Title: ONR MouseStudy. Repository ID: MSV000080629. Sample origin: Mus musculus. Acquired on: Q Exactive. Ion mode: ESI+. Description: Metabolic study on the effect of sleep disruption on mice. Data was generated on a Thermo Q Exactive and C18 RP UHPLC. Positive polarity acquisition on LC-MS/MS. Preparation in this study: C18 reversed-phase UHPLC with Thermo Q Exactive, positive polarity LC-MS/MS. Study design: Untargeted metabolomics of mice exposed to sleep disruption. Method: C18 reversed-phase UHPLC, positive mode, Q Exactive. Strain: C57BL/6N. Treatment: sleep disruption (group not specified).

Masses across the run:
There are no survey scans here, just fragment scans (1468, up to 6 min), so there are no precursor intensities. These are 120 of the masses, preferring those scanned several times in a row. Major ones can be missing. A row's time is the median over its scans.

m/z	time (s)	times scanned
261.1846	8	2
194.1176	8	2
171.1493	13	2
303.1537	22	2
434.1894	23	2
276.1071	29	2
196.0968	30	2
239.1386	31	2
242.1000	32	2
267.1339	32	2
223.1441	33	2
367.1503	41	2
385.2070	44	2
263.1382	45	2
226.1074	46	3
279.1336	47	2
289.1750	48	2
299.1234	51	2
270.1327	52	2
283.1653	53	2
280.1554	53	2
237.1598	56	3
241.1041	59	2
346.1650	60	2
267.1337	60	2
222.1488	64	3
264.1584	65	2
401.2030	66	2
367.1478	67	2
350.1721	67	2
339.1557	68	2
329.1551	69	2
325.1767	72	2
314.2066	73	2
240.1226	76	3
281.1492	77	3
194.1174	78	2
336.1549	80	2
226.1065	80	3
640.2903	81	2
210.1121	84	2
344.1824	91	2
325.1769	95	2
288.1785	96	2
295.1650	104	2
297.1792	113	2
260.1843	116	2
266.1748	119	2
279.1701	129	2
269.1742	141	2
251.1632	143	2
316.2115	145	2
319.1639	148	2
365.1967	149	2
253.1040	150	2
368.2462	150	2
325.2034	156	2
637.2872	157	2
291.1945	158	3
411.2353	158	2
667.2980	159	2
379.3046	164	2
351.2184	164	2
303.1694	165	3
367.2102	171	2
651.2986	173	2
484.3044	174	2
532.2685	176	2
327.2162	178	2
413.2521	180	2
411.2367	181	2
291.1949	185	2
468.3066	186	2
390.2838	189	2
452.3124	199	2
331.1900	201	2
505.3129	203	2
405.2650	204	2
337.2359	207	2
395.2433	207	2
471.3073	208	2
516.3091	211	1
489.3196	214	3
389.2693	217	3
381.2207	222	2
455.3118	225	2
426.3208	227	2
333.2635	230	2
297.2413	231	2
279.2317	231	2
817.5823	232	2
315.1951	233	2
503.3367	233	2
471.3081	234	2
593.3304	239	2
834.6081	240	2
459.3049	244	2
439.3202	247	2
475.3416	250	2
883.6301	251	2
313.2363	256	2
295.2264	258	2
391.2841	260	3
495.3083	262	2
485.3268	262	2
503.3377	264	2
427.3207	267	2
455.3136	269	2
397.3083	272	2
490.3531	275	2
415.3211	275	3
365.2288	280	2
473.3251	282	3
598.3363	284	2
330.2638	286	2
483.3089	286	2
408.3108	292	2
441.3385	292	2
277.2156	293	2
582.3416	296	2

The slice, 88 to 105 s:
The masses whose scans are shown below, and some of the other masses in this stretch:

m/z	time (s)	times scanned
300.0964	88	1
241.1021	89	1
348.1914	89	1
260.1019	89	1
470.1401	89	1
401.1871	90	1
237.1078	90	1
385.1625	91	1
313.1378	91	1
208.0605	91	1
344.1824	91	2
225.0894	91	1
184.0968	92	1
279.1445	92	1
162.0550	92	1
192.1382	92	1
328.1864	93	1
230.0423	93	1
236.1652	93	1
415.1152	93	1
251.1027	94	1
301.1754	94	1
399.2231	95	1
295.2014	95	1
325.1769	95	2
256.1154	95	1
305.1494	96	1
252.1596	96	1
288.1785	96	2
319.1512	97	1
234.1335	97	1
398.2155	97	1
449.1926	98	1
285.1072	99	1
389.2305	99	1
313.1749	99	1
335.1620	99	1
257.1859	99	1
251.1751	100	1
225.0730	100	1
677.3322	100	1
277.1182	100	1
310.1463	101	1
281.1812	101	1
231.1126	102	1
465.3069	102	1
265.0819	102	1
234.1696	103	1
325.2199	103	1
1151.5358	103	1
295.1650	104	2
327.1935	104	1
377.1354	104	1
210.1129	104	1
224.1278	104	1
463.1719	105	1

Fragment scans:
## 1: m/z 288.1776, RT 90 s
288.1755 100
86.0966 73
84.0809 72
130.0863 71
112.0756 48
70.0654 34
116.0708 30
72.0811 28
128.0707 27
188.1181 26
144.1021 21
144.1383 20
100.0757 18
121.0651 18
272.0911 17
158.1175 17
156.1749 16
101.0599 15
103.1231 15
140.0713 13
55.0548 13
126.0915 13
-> Low-mass fragments fit 156.1749 C10H22N+, 86.0966 C5H12N+, 84.0809 C5H10N+, 72.0811 C4H10N+, 70.0654 C4H8N+, 55.0548 C4H7+. Ranked ion formulas (unconfirmed): C12H27NNaO5+ 0.09. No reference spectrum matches.

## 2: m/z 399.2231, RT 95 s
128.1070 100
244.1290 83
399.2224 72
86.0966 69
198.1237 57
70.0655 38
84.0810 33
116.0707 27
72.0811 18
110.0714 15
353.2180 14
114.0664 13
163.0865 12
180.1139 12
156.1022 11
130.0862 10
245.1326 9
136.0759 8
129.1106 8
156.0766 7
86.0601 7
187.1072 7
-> Likely formula C18H30N4O6 ([M+H]+, ion C18H31N4O6+).
Annotated peaks:
  399.2224: C18H31N4O6+ (precursor)
  353.2180: C17H29N4O4+ (CH2O2 lost)
  244.1290: C10H18N3O4+
  198.1237: C9H16N3O2+
  187.1072: C8H15N2O3+
  180.1139: C9H14N3O+
  163.0865: C9H11N2O+
  156.1022: C8H14NO2+
  156.0766: C6H10N3O2+
  136.0759: C8H10NO+
  130.0862: C6H12NO2+
  128.1070: C7H14NO+
  116.0707: C5H10NO2+
  114.0664: C4H8N3O+
  110.0714: C5H8N3+
  86.0966: C5H12N+
  86.0601: C4H8NO+
  84.0810: C5H10N+
  72.0811: C4H10N+
  70.0655: C4H8N+

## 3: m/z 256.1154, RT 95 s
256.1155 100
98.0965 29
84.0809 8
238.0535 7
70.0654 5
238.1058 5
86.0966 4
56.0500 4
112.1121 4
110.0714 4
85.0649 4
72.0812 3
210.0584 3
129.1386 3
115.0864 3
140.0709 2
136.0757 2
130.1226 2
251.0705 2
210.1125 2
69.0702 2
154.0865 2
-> Best ion formula, uncertain: C10H19NNaO5+.
Chance of each structure for C10H19NO5 [M+Na]+:
  Hopantenic acid, CC(C)(CO)C(O)C(=O)NCCCC(=O)O (0.44)
  something else (0.56)
Annotated peaks:
  256.1155: C10H19NNaO5+ (precursor)
  238.1058: C10H17NNaO4+ (H2O lost)
  154.0865: C8H12NO2+
  140.0709: C7H10NO2+
  136.0757: C8H10NO+
  130.1226: C7H16NO+
  112.1121: C7H14N+
  98.0965: C6H12N+
  86.0966: C5H12N+
  85.0649: C5H9O+
  84.0809: C5H10N+
  72.0812: C4H10N+
  70.0654: C4H8N+
  69.0702: C5H9+
  56.0500: C3H6N+

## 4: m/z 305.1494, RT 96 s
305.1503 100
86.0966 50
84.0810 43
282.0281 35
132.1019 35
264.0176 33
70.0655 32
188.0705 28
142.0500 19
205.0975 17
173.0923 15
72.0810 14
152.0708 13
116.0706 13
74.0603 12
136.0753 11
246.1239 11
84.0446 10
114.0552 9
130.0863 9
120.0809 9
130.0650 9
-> Best ion formula, uncertain: C16H21N2O4+. Another ion of the same compound would help confirm this.
Annotated peaks:
  305.1503: C16H21N2O4+ (precursor)
  246.1239: C15H18O3+•
  205.0975: C11H13N2O2+
  188.0705: C11H10NO2+
  173.0923: C7H13N2O3+
  152.0708: C8H10NO2+
  142.0500: C6H8NO3+
  136.0753: C8H10NO+
  132.1019: C6H14NO2+
  130.0863: C6H12NO2+
  130.0650: C9H8N+
  120.0809: C8H10N+
  116.0706: C5H10NO2+
  114.0552: C5H8NO2+
  86.0966: C5H12N+
  84.0810: C5H10N+
  84.0446: C4H6NO+
  74.0603: C3H8NO+
  72.0810: C4H10N+
  70.0655: C4H8N+

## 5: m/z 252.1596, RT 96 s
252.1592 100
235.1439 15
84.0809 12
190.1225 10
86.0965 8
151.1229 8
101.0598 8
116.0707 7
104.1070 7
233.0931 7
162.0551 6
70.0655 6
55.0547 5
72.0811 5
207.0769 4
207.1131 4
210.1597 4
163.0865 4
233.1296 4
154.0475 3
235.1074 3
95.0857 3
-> Best ion formula, uncertain: C14H22NO3+.
Annotated peaks:
  252.1592: C14H22NO3+ (precursor)
  190.1225: C12H16NO+ (C2H6O2 lost)
  116.0707: C5H10NO2+
  104.1070: C5H14NO+
  101.0598: C5H9O2+
  95.0857: C7H11+
  86.0965: C5H12N+
  84.0809: C5H10N+
  72.0811: C4H10N+
  70.0655: C4H8N+
  55.0547: C4H7+

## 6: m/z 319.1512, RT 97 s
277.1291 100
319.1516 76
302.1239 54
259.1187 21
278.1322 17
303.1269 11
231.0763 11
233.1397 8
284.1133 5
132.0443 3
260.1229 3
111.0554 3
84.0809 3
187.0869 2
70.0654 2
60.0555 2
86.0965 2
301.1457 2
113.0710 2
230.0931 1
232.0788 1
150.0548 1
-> Best ion formula, uncertain: C14H19N6O3+.
Annotated peaks:
  319.1516: C14H19N6O3+ (precursor)
  302.1239: C14H16N5O3+ (NH3 lost)
  284.1133: C14H14N5O2+ (H2O + NH3 lost)
  277.1291: C13H17N4O3+ (CH2N2 lost)
  259.1187: C13H15N4O2+ (CH4N2O lost)
  233.1397: C12H17N4O+ (C2H2N2O2 lost)
  231.0763: C12H11N2O3+ (C2H8N4 lost)

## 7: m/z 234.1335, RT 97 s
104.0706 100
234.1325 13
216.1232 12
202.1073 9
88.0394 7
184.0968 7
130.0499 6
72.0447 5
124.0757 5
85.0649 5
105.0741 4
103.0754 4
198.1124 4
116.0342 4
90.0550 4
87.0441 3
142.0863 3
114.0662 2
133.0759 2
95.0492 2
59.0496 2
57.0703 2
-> [M+H]+ of C10H19NO5; best candidate, uncertain: Methyl pantothenate, COC(=O)CCNC(=O)C(O)C(C)(C)CO. Class: Carboxylic acids and derivatives.
Chance of each structure for C10H19NO5 [M+H]+:
  Methyl pantothenate, COC(=O)CCNC(=O)C(O)C(C)(C)CO (0.65)
  something else (0.35)
Annotated peaks:
  234.1325: C10H20NO5+ (precursor)
  216.1232: C10H18NO4+ (H2O lost)
  202.1073: C9H16NO4+ (CH4O lost)
  184.0968: C9H14NO3+
  130.0499: C5H8NO3+
  124.0757: C7H10NO+
  104.0706: C4H10NO2+
  103.0754: C5H11O2+
  88.0394: C3H6NO2+
  85.0649: C5H9O+
  72.0447: C3H6NO+

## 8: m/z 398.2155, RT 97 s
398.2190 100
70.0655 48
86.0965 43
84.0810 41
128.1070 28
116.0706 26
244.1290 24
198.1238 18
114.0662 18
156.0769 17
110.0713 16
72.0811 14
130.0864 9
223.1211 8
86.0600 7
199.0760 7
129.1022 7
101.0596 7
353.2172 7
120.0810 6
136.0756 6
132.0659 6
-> Low-mass fragments fit 132.0659 C5H10NO3+, 130.0864 C6H12NO2+, 120.0810 C8H10N+, 116.0706 C5H10NO2+, 86.0965 C5H12N+, 86.0600 C4H8NO+, 84.0810 C5H10N+, 72.0811 C4H10N+, 70.0655 C4H8N+. Formula: undetermined. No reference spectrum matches.

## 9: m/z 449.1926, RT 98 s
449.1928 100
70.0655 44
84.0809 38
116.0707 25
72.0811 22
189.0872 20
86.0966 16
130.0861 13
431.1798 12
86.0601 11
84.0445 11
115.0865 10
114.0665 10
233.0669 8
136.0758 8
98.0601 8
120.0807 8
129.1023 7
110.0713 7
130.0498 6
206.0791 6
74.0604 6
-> Low-mass fragments fit 136.0758 C8H10NO+, 130.0498 C5H8NO3+, 129.1023 C6H13N2O+, 120.0807 C8H10N+, 116.0707 C5H10NO2+, 115.0865 C5H11N2O+, 98.0601 C5H8NO+, 86.0966 C5H12N+, 86.0601 C4H8NO+, 84.0809 C5H10N+, 84.0445 C4H6NO+, 74.0604 C3H8NO+, 72.0811 C4H10N+, 70.0655 C4H8N+. Ranked ion formulas (unconfirmed): C23H25N6O4+ 0.38. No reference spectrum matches.

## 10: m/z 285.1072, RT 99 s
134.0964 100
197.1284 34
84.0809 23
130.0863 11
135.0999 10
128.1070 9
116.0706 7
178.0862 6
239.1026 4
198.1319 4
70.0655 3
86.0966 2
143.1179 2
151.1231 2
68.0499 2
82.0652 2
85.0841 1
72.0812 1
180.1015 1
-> Formula only (level 4): C12H16N2O6, [M+H]+.
Annotated peaks:
  239.1026: C11H15N2O4+ (CH2O2 lost)
  197.1284: C10H17N2O2+ (C2O4 lost)
  178.0862: C10H12NO2+
  134.0964: C9H12N+
  130.0863: C6H12NO2+
  128.1070: C7H14NO+
  116.0706: C5H10NO2+
  84.0809: C5H10N+

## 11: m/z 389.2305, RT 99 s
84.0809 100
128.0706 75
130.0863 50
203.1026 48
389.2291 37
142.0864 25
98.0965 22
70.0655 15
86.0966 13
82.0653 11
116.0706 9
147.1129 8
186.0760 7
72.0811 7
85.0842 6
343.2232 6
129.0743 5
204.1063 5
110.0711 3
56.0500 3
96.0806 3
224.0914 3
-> Likely formula C18H32N2O7 ([M+H]+, ion C18H33N2O7+).
Annotated peaks:
  389.2291: C18H33N2O7+ (precursor)
  343.2232: C17H31N2O5+ (CH2O2 lost)
  203.1026: C8H15N2O4+
  186.0760: C8H12NO4+
  147.1129: C6H15N2O2+
  142.0864: C7H12NO2+
  130.0863: C6H12NO2+
  128.0706: C6H10NO2+
  116.0706: C5H10NO2+
  98.0965: C6H12N+
  86.0966: C5H12N+
  84.0809: C5H10N+
  82.0653: C5H8N+
  72.0811: C4H10N+
  70.0655: C4H8N+

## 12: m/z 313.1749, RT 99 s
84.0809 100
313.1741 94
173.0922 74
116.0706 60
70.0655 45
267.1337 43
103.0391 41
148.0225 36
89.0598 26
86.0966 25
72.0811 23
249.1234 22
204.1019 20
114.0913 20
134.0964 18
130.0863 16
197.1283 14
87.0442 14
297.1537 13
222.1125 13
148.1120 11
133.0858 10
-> Best ion formula, uncertain: C15H25N2O5+. Another ion of the same compound would help confirm this.
Annotated peaks:
  313.1741: C15H25N2O5+ (precursor)
  267.1337: C13H19N2O4+ (C2H6O lost)
  249.1234: C13H17N2O3+
  222.1125: C12H16NO3+ (C3H9NO2 lost)
  204.1019: C12H14NO2+
  197.1283: C10H17N2O2+
  173.0922: C7H13N2O3+
  148.1120: C10H14N+
  134.0964: C9H12N+
  130.0863: C6H12NO2+
  116.0706: C5H10NO2+
  114.0913: C6H12NO+
  103.0391: C4H7O3+
  89.0598: C4H9O2+
  87.0442: C4H7O2+
  86.0966: C5H12N+
  84.0809: C5H10N+
  72.0811: C4H10N+
  70.0655: C4H8N+

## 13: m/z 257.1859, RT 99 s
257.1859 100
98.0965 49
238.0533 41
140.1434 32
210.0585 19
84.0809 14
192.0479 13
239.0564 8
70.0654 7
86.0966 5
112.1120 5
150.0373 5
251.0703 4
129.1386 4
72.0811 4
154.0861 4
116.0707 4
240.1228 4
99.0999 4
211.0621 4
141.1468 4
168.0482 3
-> Best ion formula, uncertain: C13H25N2O3+.
Annotated peaks:
  257.1859: C13H25N2O3+ (precursor)
  154.0861: C8H12NO2+
  140.1434: C9H18N+
  129.1386: C7H17N2+
  116.0707: C5H10NO2+
  112.1120: C7H14N+
  98.0965: C6H12N+
  86.0966: C5H12N+
  84.0809: C5H10N+
  72.0811: C4H10N+
  70.0654: C4H8N+

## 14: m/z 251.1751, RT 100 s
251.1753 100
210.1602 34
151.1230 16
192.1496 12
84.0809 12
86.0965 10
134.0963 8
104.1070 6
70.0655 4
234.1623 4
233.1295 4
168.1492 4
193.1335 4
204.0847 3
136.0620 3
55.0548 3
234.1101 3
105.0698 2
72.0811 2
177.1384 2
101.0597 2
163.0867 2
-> Best ion formula, uncertain: C14H23N2O2+. A better scan would help confirm this.
Annotated peaks:
  251.1753: C14H23N2O2+ (precursor)
  193.1335: C11H17N2O+ (C3H6O lost)
  177.1384: C11H17N2+ (C3H6O2 lost)
  163.0867: C9H11N2O+ (C5H12O lost)
  151.1230: C9H15N2+
  134.0963: C9H12N+
  105.0698: C8H9+
  104.1070: C5H14NO+
  101.0597: C5H9O2+
  86.0965: C5H12N+
  84.0809: C5H10N+
  72.0811: C4H10N+
  70.0655: C4H8N+
  55.0548: C4H7+

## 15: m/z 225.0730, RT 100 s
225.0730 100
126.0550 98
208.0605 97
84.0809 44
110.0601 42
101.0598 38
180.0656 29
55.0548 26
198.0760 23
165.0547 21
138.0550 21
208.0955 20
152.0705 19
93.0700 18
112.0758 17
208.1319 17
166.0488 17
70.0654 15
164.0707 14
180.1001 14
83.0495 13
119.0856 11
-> Low-mass fragments fit 101.0598 C5H9O2+, 93.0700 C7H9+, 83.0495 C5H7O+, 55.0548 C4H7+. Formula: undetermined. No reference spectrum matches.

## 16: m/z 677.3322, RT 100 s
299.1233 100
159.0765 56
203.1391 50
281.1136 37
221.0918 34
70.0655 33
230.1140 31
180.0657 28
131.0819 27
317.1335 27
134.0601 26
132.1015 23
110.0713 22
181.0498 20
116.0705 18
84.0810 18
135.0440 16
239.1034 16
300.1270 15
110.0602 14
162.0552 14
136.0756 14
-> Low-mass fragments fit 159.0765 C6H11N2O3+, 116.0705 C5H10NO2+, 110.0602 C6H8NO+, 84.0810 C5H10N+, 70.0655 C4H8N+. Formula: undetermined. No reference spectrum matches.

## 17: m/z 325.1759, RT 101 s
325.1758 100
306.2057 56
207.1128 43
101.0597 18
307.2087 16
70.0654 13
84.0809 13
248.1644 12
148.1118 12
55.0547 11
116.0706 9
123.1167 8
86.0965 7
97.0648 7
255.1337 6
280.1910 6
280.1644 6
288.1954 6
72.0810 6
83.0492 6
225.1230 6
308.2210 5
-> Low-mass fragments fit 148.1118 C10H14N+, 123.1167 C9H15+, 116.0706 C5H10NO2+, 86.0965 C5H12N+, 84.0809 C5H10N+, 83.0492 C5H7O+, 72.0810 C4H10N+, 70.0654 C4H8N+, 55.0547 C4H7+. Formula: undetermined. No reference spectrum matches.

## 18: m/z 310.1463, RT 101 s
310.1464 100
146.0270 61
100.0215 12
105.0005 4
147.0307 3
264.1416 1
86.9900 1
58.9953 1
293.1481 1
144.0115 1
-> Formula C16H23NO3S ([M+H]+), rings plus double bonds: 6. No structure assigned.
Annotated peaks:
  310.1464: C16H24NO3S+ (precursor)
  146.0270: C5H8NO2S+
  105.0005: C3H5O2S+
  100.0215: C4H6NS+

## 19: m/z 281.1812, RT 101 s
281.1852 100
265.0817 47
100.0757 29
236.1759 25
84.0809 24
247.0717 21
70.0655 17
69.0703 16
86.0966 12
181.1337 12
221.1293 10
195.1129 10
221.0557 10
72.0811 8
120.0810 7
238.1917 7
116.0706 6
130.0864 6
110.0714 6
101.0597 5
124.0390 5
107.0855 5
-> Low-mass fragments fit 130.0864 C6H12NO2+, 120.0810 C8H10N+, 116.0706 C5H10NO2+, 100.0757 C5H10NO+, 86.0966 C5H12N+, 84.0809 C5H10N+, 72.0811 C4H10N+, 70.0655 C4H8N+, 69.0703 C5H9+. Formula: undetermined. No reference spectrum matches.

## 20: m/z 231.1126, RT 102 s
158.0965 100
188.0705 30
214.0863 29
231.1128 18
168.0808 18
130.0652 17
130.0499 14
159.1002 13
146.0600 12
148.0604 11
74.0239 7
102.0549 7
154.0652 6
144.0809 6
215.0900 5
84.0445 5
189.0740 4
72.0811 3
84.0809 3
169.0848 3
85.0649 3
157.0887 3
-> C13H14N2O2, seen as [M+H]+. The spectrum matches Tetrahydroharman-3-carboxylic acid, CC1NC(C(=O)O)Cc2c1[nH]c1ccccc21 (MSI level 2).
Annotated peaks:
  231.1128: C13H15N2O2+ (precursor)
  214.0863: C13H12NO2+ (NH3 lost)
  188.0705: C11H10NO2+ (C2H5N lost)
  168.0808: C12H10N+ (CH5NO2 lost)
  158.0965: C11H12N+ (C2H3NO2 lost)
  154.0652: C11H8N+ (C2H7NO2 lost)
  146.0600: C9H8NO+ (C4H7NO lost)
  144.0809: C10H10N+ (C3H5NO2 lost)
  130.0652: C9H8N+ indolylmethyl (quinolinium)
  102.0549: C4H8NO2+
  74.0239: C2H4NO2+

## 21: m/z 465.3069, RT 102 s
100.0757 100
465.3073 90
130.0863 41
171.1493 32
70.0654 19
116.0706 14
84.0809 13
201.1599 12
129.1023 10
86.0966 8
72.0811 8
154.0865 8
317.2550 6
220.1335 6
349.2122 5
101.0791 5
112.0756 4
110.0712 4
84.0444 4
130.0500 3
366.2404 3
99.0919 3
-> Likely formula C24H40N4O5 ([M+H]+, ion C24H41N4O5+).
Chance of each structure for C24H40N4O5 [M+H]+:
  CC(=O)NCCCNCCCCN(CCCNC(=O)C(C)O)C(=O)CCc1ccc(O)cc1 (in silico) (0.11)
  something else (0.89)
Annotated peaks:
  465.3073: C24H41N4O5+ (precursor)
  349.2122: C19H29N2O4+
  317.2550: C15H33N4O3+
  220.1335: C13H18NO2+
  201.1599: C10H21N2O2+
  171.1493: C9H19N2O+
  154.0865: C8H12NO2+
  130.0863: C6H12NO2+
  129.1023: C6H13N2O+
  116.0706: C5H10NO2+
  112.0756: C6H10NO+
  110.0712: C5H8N3+
  100.0757: C5H10NO+
  86.0966: C5H12N+
  84.0809: C5H10N+
  84.0444: C4H6NO+
  72.0811: C4H10N+
  70.0654: C4H8N+

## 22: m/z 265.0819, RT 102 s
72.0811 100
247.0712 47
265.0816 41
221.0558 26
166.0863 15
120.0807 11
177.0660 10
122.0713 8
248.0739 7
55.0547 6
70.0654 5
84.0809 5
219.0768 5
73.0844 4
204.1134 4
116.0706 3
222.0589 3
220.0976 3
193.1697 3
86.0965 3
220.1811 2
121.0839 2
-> Best ion formula, uncertain: C12H13N2O5+.
Annotated peaks:
  265.0816: C12H13N2O5+ (precursor)
  247.0712: C12H11N2O4+ (H2O lost)
  221.0558: C10H9N2O4+ (C2H4O lost)
  219.0768: C11H11N2O3+ (CH2O2 lost)
  177.0660: C9H9N2O2+ (C3H4O3 lost)
  166.0863: C9H12NO2+ (C3HNO3 lost)
  120.0807: C8H10N+
  70.0654: C4H8N+
  55.0547: C4H7+

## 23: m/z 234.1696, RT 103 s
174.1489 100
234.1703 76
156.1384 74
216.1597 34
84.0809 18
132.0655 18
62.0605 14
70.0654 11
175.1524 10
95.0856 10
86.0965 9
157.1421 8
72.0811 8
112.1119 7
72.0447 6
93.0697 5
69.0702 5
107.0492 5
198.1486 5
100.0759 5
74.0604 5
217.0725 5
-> Composition C11H24NO4+; not identified further.
Annotated peaks:
  234.1703: C11H24NO4+ (precursor)
  216.1597: C11H22NO3+ (H2O lost)
  198.1486: C11H20NO2+ (2 H2O lost)
  174.1489: C9H20NO2+ (C2H4O2 lost)
  156.1384: C9H18NO+ (C2H6O3 lost)
  132.0655: C5H10NO3+
  112.1119: C7H14N+
  107.0492: C7H7O+
  100.0759: C5H10NO+
  95.0856: C7H11+
  93.0697: C7H9+
  86.0965: C5H12N+
  84.0809: C5H10N+
  74.0604: C3H8NO+
  72.0811: C4H10N+
  72.0447: C3H6NO+
  70.0654: C4H8N+
  69.0702: C5H9+
  62.0605: C2H8NO+

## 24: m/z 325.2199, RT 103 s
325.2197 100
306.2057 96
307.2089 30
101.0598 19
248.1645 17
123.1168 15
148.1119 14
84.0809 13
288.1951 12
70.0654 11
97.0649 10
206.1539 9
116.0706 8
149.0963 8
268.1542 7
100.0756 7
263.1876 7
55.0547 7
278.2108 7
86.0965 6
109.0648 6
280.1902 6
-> Likely formula C18H29NO4 ([M+H]+, ion C18H30NO4+). The selected precursor is its M+1 isotope peak.

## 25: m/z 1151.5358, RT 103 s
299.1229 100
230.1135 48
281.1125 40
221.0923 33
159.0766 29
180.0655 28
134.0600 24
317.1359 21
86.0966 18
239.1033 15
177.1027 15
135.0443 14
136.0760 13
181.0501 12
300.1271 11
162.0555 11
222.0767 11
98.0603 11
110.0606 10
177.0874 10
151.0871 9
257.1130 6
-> Low-mass fragments fit 159.0766 C6H11N2O3+, 136.0760 C8H10NO+, 110.0606 C6H8NO+, 98.0603 C5H8NO+, 86.0966 C5H12N+. Formula: undetermined. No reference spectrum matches.

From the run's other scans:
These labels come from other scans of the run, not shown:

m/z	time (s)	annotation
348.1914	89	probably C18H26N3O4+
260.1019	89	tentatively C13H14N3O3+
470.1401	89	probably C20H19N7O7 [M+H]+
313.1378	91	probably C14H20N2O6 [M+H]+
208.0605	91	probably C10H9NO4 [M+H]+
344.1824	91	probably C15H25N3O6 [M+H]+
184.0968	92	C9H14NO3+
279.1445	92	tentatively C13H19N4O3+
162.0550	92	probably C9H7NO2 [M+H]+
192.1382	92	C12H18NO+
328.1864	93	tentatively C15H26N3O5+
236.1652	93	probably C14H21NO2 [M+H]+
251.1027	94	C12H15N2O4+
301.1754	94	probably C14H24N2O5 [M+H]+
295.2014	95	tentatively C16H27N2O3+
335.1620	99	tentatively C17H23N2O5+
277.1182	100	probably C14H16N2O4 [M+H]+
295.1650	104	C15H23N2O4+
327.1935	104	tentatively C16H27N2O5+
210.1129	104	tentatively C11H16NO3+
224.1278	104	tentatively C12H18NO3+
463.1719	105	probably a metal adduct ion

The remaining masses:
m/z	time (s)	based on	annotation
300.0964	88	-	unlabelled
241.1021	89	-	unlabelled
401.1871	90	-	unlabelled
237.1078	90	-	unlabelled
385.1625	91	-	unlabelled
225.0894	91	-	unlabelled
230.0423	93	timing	probably [M+Na]+ of the molecule that gives 208.0605 (C10H9NO4)
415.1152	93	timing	probably [2M+H]+ of the molecule that gives 208.0605 (C10H9NO4)
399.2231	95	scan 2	probably C18H30N4O6 [M+H]+
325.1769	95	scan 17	unlabelled
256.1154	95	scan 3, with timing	probably [M+Na]+ of the molecule that gives 234.1335 (tentatively Methyl pantothenate)
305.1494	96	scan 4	tentatively C16H21N2O4+
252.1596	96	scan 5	tentatively C14H22NO3+
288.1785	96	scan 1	unlabelled
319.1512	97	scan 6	tentatively C14H19N6O3+
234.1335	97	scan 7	tentatively Methyl pantothenate, C10H19NO5 [M+H]+
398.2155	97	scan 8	unlabelled
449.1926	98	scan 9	unlabelled
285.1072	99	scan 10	probably C12H16N2O6 [M+H]+
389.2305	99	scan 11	probably C18H32N2O7 [M+H]+
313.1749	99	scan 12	tentatively C15H25N2O5+
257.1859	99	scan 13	tentatively C13H25N2O3+
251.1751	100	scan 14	tentatively C14H23N2O2+
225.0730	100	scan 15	unlabelled
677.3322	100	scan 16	unlabelled
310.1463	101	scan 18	probably C16H23NO3S [M+H]+
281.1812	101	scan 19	unlabelled
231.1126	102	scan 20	putatively Tetrahydroharman-3-carboxylic acid, C13H14N2O2 [M+H]+
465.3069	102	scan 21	probably C24H40N4O5 [M+H]+
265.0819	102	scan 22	tentatively C12H13N2O5+
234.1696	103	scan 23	C11H24NO4+
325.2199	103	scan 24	perhaps an isotope peak of C18H30NO4+
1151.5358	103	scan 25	unlabelled
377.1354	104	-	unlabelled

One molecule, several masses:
- At 91 s, 3 masses probably come from one molecule, C10H9NO4: 208.0605 [M+H]+, 230.0423 [M+Na]+ and 415.1152 [2M+H]+.
- At 97 s, 2 masses probably come from one molecule, tentatively Methyl pantothenate (C10H19NO5): 234.1335 [M+H]+ and 256.1154 [M+Na]+.